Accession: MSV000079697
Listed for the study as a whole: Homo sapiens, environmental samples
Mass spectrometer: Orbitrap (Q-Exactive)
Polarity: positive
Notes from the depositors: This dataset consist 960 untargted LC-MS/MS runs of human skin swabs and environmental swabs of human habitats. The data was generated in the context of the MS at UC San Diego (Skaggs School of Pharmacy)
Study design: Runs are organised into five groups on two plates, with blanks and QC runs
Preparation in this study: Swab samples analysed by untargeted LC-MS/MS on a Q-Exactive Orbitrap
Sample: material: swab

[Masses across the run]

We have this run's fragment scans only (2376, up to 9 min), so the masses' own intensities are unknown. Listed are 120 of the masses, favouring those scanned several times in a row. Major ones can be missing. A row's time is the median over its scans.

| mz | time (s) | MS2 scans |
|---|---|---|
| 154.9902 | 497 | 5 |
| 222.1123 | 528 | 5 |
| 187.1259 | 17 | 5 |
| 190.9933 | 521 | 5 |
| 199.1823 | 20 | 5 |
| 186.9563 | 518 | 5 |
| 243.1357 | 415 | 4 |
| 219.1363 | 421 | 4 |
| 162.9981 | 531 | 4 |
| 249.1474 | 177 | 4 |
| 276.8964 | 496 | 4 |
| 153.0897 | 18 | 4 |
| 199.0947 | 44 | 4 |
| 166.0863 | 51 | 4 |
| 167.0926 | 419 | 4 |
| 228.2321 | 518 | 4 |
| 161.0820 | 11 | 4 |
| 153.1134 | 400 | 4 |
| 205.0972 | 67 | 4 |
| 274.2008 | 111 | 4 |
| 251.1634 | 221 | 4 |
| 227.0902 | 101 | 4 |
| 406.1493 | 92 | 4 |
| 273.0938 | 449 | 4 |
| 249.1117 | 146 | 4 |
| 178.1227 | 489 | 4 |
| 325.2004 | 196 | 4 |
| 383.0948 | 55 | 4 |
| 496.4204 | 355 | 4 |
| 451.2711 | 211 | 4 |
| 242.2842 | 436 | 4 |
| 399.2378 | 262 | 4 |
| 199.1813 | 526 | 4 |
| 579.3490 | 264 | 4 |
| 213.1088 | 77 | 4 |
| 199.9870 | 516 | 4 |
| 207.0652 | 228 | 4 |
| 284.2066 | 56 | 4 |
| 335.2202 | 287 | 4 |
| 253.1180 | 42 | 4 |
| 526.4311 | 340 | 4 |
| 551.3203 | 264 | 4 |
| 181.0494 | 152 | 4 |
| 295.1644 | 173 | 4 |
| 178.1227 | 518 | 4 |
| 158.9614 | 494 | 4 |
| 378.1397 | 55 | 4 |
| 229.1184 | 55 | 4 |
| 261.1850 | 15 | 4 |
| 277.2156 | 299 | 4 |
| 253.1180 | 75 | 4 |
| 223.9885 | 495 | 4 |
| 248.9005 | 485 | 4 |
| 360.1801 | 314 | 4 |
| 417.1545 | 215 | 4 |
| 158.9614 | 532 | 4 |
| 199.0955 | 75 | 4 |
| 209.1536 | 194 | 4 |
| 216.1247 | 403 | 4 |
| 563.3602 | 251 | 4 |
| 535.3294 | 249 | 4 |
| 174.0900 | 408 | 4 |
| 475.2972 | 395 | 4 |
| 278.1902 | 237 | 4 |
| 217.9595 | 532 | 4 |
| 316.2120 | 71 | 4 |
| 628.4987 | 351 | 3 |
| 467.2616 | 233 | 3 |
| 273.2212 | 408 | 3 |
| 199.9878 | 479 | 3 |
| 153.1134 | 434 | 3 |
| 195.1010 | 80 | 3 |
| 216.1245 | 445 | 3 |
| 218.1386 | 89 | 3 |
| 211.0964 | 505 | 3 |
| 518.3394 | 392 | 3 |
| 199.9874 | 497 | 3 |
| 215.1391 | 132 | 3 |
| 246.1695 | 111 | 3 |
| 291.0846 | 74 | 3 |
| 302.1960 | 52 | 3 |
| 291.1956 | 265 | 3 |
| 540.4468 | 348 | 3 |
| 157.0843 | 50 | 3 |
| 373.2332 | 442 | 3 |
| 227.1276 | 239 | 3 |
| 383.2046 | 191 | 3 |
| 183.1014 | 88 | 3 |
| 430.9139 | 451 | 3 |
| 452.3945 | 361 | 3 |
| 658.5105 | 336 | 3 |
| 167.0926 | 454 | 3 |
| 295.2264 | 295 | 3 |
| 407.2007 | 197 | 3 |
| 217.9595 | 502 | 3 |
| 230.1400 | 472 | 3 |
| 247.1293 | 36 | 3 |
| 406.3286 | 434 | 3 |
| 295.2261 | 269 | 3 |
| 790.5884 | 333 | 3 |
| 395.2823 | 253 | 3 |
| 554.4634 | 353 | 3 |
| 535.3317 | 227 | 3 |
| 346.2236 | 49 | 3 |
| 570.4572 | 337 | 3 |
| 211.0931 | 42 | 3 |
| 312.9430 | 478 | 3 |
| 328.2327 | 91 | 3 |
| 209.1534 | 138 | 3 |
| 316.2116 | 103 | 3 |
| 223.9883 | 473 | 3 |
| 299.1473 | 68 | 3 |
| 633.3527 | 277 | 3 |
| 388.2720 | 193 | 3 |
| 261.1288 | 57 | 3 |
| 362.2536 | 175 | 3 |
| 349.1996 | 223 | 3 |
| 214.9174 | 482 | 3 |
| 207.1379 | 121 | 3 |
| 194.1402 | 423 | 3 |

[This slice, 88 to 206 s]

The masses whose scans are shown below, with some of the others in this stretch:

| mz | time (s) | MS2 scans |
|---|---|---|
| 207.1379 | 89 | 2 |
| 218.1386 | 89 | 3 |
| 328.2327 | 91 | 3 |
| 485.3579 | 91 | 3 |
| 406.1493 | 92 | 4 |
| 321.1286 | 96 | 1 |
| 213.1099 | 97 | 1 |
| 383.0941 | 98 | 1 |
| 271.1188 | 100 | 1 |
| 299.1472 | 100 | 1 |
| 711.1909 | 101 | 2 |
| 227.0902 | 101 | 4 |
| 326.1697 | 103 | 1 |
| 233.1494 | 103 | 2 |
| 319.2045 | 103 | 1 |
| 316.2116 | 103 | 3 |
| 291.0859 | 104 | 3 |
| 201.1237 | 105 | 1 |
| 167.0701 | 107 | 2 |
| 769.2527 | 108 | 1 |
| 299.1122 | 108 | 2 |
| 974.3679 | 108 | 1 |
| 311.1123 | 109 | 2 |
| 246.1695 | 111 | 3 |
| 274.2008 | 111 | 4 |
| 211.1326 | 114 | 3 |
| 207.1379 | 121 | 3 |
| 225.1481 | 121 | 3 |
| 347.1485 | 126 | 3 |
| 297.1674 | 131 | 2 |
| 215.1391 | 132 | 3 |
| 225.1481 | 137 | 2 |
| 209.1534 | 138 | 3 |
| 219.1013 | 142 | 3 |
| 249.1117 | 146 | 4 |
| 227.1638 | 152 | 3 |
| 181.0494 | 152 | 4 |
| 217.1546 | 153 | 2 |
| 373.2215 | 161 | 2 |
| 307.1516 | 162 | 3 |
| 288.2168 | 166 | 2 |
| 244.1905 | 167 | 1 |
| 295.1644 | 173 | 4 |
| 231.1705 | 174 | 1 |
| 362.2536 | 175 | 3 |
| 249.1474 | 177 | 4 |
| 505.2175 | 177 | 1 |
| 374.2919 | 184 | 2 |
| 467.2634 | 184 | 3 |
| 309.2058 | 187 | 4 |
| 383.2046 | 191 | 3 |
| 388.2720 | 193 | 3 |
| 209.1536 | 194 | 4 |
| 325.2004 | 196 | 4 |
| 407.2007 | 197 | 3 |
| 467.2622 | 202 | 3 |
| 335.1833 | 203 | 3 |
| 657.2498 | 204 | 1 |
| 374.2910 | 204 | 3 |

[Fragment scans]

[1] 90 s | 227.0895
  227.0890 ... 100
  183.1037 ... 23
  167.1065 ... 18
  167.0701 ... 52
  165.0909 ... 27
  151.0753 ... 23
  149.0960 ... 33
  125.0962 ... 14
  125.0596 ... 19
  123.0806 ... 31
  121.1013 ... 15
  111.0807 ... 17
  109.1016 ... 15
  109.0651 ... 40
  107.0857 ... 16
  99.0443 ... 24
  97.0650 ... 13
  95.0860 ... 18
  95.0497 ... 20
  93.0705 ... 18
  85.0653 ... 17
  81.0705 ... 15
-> By mass alone: 149.0960 C10H13O+, 125.0596 C7H9O2+, 111.0807 C7H11O+, 99.0443 C5H7O2+, 97.0650 C6H9O+, 95.0860 C7H11+, 85.0653 C5H9O+, 81.0705 C6H9+. No formula scored well. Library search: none.

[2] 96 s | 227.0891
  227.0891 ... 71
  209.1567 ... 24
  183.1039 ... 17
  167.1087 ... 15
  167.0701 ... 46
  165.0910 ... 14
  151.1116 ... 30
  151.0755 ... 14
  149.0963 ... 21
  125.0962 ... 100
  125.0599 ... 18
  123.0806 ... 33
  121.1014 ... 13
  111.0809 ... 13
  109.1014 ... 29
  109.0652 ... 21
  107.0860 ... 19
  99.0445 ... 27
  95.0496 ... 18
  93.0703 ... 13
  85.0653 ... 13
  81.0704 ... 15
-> Likely formula C9H16O5 ([M+Na]+, ion C9H16NaO5+). Another ion of the same compound would help confirm this.
Assigned peaks: 227.0891 C9H16NaO5+ precursor | 167.0701 C9H11O3+ | 151.0755 C9H11O2+ | 125.0599 C7H9O2+ | 111.0809 C7H11O+ | 109.1014 C8H13+ | 109.0652 C7H9O+ | 107.0860 C8H11+ | 99.0445 C5H7O2+ | 95.0496 C6H7O+ | 93.0703 C7H9+ | 85.0653 C5H9O+ | 81.0704 C6H9+

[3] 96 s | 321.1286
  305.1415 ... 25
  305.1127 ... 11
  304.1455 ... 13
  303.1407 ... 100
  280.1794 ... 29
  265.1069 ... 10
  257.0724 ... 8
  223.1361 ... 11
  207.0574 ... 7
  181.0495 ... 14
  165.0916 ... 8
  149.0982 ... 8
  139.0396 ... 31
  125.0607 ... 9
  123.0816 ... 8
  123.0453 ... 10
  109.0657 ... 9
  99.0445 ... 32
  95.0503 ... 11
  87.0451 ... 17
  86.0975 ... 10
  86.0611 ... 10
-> By mass alone: 165.0916 C10H13O2+, 139.0396 C7H7O3+, 99.0445 C5H7O2+. No formula scored well. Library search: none.

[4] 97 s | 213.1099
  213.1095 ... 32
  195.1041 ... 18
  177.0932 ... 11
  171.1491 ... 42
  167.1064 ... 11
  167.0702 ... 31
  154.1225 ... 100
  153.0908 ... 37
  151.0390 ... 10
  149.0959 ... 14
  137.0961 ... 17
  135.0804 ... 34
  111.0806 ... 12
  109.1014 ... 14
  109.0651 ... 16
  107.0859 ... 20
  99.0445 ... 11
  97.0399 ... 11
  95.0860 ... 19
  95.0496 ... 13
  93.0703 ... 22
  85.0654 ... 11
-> Ion formula probably C9H18NaO4+. This spectrum alone may not be enough to confirm it.

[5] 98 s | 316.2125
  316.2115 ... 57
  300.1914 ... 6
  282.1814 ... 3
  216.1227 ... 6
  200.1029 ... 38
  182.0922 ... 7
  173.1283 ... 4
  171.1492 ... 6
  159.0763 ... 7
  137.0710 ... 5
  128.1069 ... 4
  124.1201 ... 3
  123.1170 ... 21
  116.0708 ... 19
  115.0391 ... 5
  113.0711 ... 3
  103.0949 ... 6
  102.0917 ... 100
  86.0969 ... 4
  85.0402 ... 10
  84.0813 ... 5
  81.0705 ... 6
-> Likely formula C16H29NO5 ([M+H]+, ion C16H30NO5+).
Ranked candidates for C16H29NO5 [M+H]+: 13% COC(=O)CCC(=O)OCCN1C(C)(C)CC(O)CC1(C)C | 87% other
Assigned peaks: 316.2115 C16H30NO5+ precursor | 216.1227 C10H18NO4+ | 128.1069 C7H14NO+ | 123.1170 C9H15+ | 116.0708 C5H10NO2+ | 115.0391 C5H7O3+ | 102.0917 C5H12NO+ | 86.0969 C5H12N+ | 84.0813 C5H10N+ | 81.0705 C6H9+

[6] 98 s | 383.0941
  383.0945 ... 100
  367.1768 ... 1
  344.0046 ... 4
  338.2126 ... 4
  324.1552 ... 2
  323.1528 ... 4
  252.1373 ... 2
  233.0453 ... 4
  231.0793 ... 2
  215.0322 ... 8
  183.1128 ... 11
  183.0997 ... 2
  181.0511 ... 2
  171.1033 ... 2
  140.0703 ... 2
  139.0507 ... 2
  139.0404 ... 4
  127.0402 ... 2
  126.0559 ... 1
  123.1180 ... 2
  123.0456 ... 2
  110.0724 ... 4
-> Ion formula C15H20NaO10+; adduct and structure open. A better scan would help confirm this.

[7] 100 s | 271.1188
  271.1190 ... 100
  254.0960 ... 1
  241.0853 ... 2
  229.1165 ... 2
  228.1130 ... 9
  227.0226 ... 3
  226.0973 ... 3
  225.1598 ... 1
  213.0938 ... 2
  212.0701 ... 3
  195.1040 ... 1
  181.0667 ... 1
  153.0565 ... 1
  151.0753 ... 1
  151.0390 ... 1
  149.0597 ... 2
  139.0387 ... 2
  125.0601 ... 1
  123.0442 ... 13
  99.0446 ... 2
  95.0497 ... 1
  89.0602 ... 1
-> C14H15N4O2+ fits the precursor's mass; [M+H]+ of C14H14N4O2. Structure not assigned.
Assigned peaks: 271.1190 C14H15N4O2+ precursor | 241.0853 C13H11N3O2+• | 228.1130 C13H14N3O+ | 226.0973 C13H12N3O+ | 212.0701 C13H10NO2+ | 151.0753 C9H11O2+ | 149.0597 C9H9O2+ | 125.0601 C7H9O2+ | 123.0442 C7H7O2+ | 99.0446 C5H7O2+ | 95.0497 C6H7O+

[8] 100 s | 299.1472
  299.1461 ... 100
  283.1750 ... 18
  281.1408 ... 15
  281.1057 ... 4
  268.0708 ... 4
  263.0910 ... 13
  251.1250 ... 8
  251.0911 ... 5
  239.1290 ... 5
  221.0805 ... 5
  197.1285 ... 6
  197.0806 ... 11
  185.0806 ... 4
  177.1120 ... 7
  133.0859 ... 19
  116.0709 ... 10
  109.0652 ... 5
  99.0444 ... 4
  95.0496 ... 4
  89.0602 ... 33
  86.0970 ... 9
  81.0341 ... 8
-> By mass alone: 133.0859 C6H13O3+, 116.0709 C5H10NO2+, 109.0652 C7H9O+, 99.0444 C5H7O2+, 95.0496 C6H7O+, 89.0602 C4H9O2+, 86.0970 C5H12N+, 81.0341 C5H5O+. Possible markers: 133.0859 (polyethylene glycol unit), 89.0602 (polyethylene glycol unit), 86.0970 (leucine or isoleucine immonium). No formula scored well. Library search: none.

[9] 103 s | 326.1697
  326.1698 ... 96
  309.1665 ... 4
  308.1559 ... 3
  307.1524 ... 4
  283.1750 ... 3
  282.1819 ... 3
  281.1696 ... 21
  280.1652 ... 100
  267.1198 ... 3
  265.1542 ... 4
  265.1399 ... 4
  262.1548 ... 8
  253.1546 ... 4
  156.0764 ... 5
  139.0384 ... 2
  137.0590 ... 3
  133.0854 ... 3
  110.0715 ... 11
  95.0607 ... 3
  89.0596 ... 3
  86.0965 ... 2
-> Likely formula C15H23N3O5 ([M+H]+, ion C15H24N3O5+). Likely class: Carboxylic acids and derivatives.
Ranked candidates for C15H23N3O5 [M+H]+: 20% O=C(O)CCCCCCCC(=O)NC(Cc1cnc[nH]1)C(=O)O (in silico) | 80% other
Assigned peaks: 326.1698 C15H24N3O5+ precursor | 280.1652 C14H22N3O3+ | 262.1548 C14H20N3O2+ | 156.0764 C6H10N3O2+ | 110.0715 C5H8N3+

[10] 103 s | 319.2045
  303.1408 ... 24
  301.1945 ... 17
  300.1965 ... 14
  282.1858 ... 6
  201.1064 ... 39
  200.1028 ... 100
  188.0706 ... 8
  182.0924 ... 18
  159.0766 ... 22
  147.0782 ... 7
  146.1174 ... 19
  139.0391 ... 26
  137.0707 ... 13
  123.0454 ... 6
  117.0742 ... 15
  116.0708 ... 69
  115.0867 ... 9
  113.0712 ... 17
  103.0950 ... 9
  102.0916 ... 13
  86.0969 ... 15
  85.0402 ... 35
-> Mass differences fit H2O to 301.1945. By mass alone: 159.0766 C6H11N2O3+, 146.1174 C7H16NO2+, 116.0708 C5H10NO2+, 115.0867 C5H11N2O+, 113.0712 C5H9N2O+, 102.0916 C5H12NO+, 86.0969 C5H12N+, 85.0402 C3H5N2O+. Possible markers: 86.0969 (leucine or isoleucine immonium). No formula scored well. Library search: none.

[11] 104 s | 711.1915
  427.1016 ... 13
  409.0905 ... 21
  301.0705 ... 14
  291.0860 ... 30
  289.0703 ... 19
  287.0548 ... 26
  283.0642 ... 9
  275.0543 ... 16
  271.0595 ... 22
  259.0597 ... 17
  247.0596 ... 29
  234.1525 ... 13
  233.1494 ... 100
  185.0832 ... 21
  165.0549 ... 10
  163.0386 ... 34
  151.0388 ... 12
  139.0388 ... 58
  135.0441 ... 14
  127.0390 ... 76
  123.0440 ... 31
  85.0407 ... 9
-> Likely formula C35H34O16 ([M+H]+, ion C35H35O16+). Likely class: Flavonoids.
Ranked candidates for C35H34O16 [M+H]+: 16% Oc1cc(O)c2c(c1)OC(c1ccc(O)c(O)c1)C(OC1OCC(O)C(O)C1O)C2c1c(O)cc(O)c2c1OC(c1ccc(O)c(O)c1)C(O)C2 (in silico) | 6% Oc1cc(O)c2c(c1)OC(c1ccc(O)c(O)c1)C(O)C2c1c(OC2OCC(O)C(O)C2O)cc(O)c2c1OC(c1ccc(O)c(O)c1)C(O)C2 | 78% other
Assigned peaks: 427.1016 C22H19O9+ | 409.0905 C22H17O8+ | 301.0705 C16H13O6+ | 291.0860 C15H15O6+ | 289.0703 C15H13O6+ | 287.0548 C15H11O6+ | 275.0543 C14H11O6+ | 271.0595 C15H11O5+ | 259.0597 C14H11O5+ | 247.0596 C13H11O5+ | 165.0549 C9H9O3+ | 163.0386 C9H7O3+ | 151.0388 C8H7O3+ | 139.0388 C7H7O3+ | 135.0441 C8H7O2+ | 127.0390 C6H7O3+ | 123.0440 C7H7O2+

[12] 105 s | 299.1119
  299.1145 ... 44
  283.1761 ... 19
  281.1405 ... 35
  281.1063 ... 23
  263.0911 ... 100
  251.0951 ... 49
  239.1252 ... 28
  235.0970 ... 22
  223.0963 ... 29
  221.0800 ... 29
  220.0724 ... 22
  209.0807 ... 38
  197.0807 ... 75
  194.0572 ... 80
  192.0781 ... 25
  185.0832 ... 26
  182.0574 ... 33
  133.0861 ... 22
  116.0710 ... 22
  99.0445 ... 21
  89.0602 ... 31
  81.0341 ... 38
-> Mass differences fit 2 H2O to 263.0911, CH2O2 + H2O to 235.0970. By mass alone: 133.0861 C6H13O3+, 116.0710 C5H10NO2+, 99.0445 C5H7O2+, 89.0602 C4H9O2+, 81.0341 C5H5O+. Possible markers: 133.0861 (polyethylene glycol unit), 89.0602 (polyethylene glycol unit). No formula scored well. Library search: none.

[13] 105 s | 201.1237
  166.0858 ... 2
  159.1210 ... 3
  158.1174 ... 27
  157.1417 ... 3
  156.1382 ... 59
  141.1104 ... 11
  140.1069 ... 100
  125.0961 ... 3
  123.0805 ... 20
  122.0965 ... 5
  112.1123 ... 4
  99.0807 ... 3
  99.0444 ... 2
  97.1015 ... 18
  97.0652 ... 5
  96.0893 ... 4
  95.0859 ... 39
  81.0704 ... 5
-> Ion formula probably C9H17N2O3+. A better scan would help confirm this.
Assigned peaks: 158.1174 C8H16NO2+ | 140.1069 C8H14NO+ | 122.0965 C8H12N+ | 112.1123 C7H14N+ | 97.1015 C7H13+ | 97.0652 C6H9O+ | 95.0859 C7H11+ | 81.0704 C6H9+

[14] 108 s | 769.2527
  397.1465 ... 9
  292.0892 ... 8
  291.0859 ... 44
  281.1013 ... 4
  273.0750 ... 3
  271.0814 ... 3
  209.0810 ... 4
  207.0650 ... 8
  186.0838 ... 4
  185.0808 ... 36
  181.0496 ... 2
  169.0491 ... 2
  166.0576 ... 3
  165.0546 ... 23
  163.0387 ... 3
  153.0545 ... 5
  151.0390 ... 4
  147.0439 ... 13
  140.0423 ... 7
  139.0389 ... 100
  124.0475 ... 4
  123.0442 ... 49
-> Ion formula probably C35H45O19+.
Assigned peaks: 291.0859 C15H15O6+ | 209.0810 C11H13O4+ | 207.0650 C11H11O4+ | 185.0808 C9H13O4+ | 165.0546 C9H9O3+ | 153.0545 C8H9O3+ | 147.0439 C9H7O2+ | 139.0389 C7H7O3+ | 123.0442 C7H7O2+

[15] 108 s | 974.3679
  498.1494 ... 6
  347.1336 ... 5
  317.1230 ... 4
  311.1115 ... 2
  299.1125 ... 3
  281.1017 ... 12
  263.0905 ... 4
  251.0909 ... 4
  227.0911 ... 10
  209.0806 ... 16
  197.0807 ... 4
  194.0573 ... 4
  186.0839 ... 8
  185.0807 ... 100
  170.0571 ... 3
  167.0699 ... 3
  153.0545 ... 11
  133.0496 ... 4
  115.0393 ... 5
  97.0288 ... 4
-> Ion formula probably C40H64NO26+.
Assigned peaks: 498.1494 C36H20NO2+ | 347.1336 C15H23O9+ | 281.1017 C14H17O6+ | 263.0905 C14H15O5+ | 227.0911 C11H15O5+ | 209.0806 C11H13O4+ | 185.0807 C9H13O4+ | 153.0545 C8H9O3+ | 133.0496 C5H9O4+ | 115.0393 C5H7O3+

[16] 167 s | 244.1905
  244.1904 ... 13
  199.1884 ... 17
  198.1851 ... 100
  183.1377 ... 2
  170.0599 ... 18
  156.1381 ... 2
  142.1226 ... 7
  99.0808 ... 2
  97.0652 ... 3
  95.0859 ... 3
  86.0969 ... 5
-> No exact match. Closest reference: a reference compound, CCC=CCCCNC(C(=O)O)C(C)C ([M+H]+ 214.1802), shifted by +30.0106 (+CH2O). That gives C13H25NO3 ([M+H]+). Treat the relationship as a lead only.
Assigned peaks: 244.1904 C13H26NO3+ precursor | 198.1851 C12H24NO+ | 156.1381 C9H18NO+ | 99.0808 C6H11O+ | 95.0859 C7H11+ | 86.0969 C5H12N+

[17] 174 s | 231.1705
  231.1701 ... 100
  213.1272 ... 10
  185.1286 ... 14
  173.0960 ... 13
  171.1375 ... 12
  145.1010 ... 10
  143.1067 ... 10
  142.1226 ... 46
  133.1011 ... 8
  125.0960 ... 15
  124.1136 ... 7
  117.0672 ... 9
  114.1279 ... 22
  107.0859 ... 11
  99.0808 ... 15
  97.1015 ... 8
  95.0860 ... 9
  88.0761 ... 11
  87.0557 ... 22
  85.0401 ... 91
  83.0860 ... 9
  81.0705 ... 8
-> Likely formula C11H22N2O3 ([M+H]+, ion C11H23N2O3+).
Assigned peaks: 231.1701 C11H23N2O3+ precursor | 185.1286 C9H17N2O2+ | 171.1375 C10H19O2+ | 143.1067 C8H15O2+ | 142.1226 C8H16NO+ | 133.1011 C10H13+ | 114.1279 C7H16N+ | 107.0859 C8H11+ | 99.0808 C6H11O+ | 97.1015 C7H13+ | 95.0860 C7H11+ | 88.0761 C4H10NO+ | 87.0557 C3H7N2O+ | 85.0401 C3H5N2O+ | 83.0860 C6H11+ | 81.0705 C6H9+

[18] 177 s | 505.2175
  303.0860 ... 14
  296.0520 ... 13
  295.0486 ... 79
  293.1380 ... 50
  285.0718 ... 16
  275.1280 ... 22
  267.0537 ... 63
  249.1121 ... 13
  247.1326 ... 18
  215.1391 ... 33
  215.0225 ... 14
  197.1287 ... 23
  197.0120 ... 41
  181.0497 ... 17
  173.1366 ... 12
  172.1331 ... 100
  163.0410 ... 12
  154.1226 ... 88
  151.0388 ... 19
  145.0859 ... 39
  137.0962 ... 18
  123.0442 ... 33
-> By mass alone: 172.1331 C9H18NO2+, 154.1226 C9H16NO+, 145.0859 C7H13O3+, 137.0962 C9H13O+, 123.0442 C7H7O2+. No formula scored well. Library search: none.

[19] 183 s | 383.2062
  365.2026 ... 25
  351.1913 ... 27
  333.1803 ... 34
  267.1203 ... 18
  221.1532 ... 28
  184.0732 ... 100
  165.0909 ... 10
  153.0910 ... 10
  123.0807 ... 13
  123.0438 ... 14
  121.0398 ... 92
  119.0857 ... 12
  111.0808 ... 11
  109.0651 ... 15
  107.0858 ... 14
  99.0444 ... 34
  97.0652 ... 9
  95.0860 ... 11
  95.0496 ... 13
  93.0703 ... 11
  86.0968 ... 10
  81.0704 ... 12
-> Mass differences fit C6H10O5 to 221.1532. By mass alone: 119.0857 C9H11+, 111.0808 C7H11O+, 109.0651 C7H9O+, 107.0858 C8H11+, 99.0444 C5H7O2+, 97.0652 C6H9O+, 95.0860 C7H11+, 95.0496 C6H7O+, 93.0703 C7H9+, 86.0968 C5H12N+, 81.0704 C6H9+. No formula scored well. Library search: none.

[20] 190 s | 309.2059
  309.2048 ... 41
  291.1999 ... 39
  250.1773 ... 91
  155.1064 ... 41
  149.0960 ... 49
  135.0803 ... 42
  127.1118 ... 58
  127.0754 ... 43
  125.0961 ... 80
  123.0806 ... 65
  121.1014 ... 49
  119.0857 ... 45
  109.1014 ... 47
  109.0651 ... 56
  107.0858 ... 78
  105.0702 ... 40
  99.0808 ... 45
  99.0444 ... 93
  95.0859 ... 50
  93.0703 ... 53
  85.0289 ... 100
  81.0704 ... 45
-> Ion formula C18H29O4+; adduct and structure open.
Assigned peaks: 309.2048 C18H29O4+ precursor | 155.1064 C9H15O2+ | 149.0960 C10H13O+ | 127.1118 C8H15O+ | 127.0754 C7H11O2+ | 119.0857 C9H11+ | 109.1014 C8H13+ | 109.0651 C7H9O+ | 107.0858 C8H11+ | 105.0702 C8H9+ | 99.0808 C6H11O+ | 99.0444 C5H7O2+ | 95.0859 C7H11+ | 93.0703 C7H9+ | 85.0289 C4H5O2+ | 81.0704 C6H9+

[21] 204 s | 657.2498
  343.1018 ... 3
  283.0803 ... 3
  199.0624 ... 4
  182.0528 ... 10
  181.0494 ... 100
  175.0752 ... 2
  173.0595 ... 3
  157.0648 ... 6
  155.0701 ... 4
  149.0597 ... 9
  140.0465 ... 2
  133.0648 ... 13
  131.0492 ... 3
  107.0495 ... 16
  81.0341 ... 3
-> Ion formula C34H41O13+; adduct and structure open. Likely class: Tannins.
Assigned peaks: 181.0494 C9H9O4+ | 157.0648 C11H9O+ | 149.0597 C9H9O2+ | 133.0648 C9H9O+ | 107.0495 C7H7O+

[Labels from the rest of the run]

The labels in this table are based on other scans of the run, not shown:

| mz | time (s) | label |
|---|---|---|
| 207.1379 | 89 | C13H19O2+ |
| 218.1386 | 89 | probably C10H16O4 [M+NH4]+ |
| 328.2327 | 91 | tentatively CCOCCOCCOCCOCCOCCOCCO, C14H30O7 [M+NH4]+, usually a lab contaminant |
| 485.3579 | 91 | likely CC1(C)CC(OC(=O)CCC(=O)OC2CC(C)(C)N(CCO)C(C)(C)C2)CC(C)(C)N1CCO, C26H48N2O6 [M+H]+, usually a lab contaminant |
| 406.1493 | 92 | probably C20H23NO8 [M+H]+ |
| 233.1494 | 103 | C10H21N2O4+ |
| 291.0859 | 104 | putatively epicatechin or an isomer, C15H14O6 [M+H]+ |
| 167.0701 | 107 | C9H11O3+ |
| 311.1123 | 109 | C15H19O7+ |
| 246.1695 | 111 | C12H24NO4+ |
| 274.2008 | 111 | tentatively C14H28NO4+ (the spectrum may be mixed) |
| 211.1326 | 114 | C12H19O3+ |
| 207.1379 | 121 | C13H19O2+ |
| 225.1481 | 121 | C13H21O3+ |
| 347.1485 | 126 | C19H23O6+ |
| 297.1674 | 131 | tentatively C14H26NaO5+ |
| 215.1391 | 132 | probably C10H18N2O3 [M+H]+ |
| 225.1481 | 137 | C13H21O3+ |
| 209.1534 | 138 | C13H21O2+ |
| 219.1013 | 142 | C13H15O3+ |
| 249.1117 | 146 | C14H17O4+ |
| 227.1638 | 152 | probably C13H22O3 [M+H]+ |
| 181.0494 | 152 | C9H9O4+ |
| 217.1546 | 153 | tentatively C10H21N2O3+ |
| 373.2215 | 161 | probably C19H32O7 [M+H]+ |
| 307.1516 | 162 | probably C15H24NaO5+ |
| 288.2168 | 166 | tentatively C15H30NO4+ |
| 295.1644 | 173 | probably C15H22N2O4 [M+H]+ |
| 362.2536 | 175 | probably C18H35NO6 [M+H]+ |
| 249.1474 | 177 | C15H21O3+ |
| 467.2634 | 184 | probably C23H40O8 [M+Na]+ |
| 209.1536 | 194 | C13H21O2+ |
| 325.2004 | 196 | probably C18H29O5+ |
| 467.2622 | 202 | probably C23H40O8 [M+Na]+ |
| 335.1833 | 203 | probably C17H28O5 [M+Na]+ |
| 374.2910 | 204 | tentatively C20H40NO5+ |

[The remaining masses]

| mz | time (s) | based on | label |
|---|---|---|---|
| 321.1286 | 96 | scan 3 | unlabelled |
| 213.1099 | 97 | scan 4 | tentatively C9H18NaO4+ |
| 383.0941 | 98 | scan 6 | probably C15H20NaO10+ |
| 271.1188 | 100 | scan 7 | probably C14H14N4O2 [M+H]+ |
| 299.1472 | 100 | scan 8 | unlabelled |
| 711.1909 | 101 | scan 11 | probably C35H34O16 [M+H]+ |
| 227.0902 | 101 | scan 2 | probably C9H16O5 [M+Na]+ |
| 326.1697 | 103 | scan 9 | probably C15H23N3O5 [M+H]+ |
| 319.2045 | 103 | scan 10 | unlabelled |
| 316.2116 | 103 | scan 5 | probably C16H29NO5 [M+H]+ |
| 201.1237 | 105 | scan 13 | tentatively C9H17N2O3+ |
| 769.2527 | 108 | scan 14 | tentatively C35H45O19+ |
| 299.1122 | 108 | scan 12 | unlabelled |
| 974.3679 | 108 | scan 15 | tentatively C40H64NO26+ |
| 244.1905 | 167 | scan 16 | probably C13H25NO3 [M+H]+ |
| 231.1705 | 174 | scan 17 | probably C11H22N2O3 [M+H]+ |
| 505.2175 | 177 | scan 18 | unlabelled |
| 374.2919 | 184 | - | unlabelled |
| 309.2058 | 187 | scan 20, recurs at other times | C18H29O4+ (perhaps background, or a peak's tail) |
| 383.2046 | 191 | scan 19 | unlabelled |
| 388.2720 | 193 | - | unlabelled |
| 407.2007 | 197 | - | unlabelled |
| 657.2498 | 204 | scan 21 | C34H41O13+ |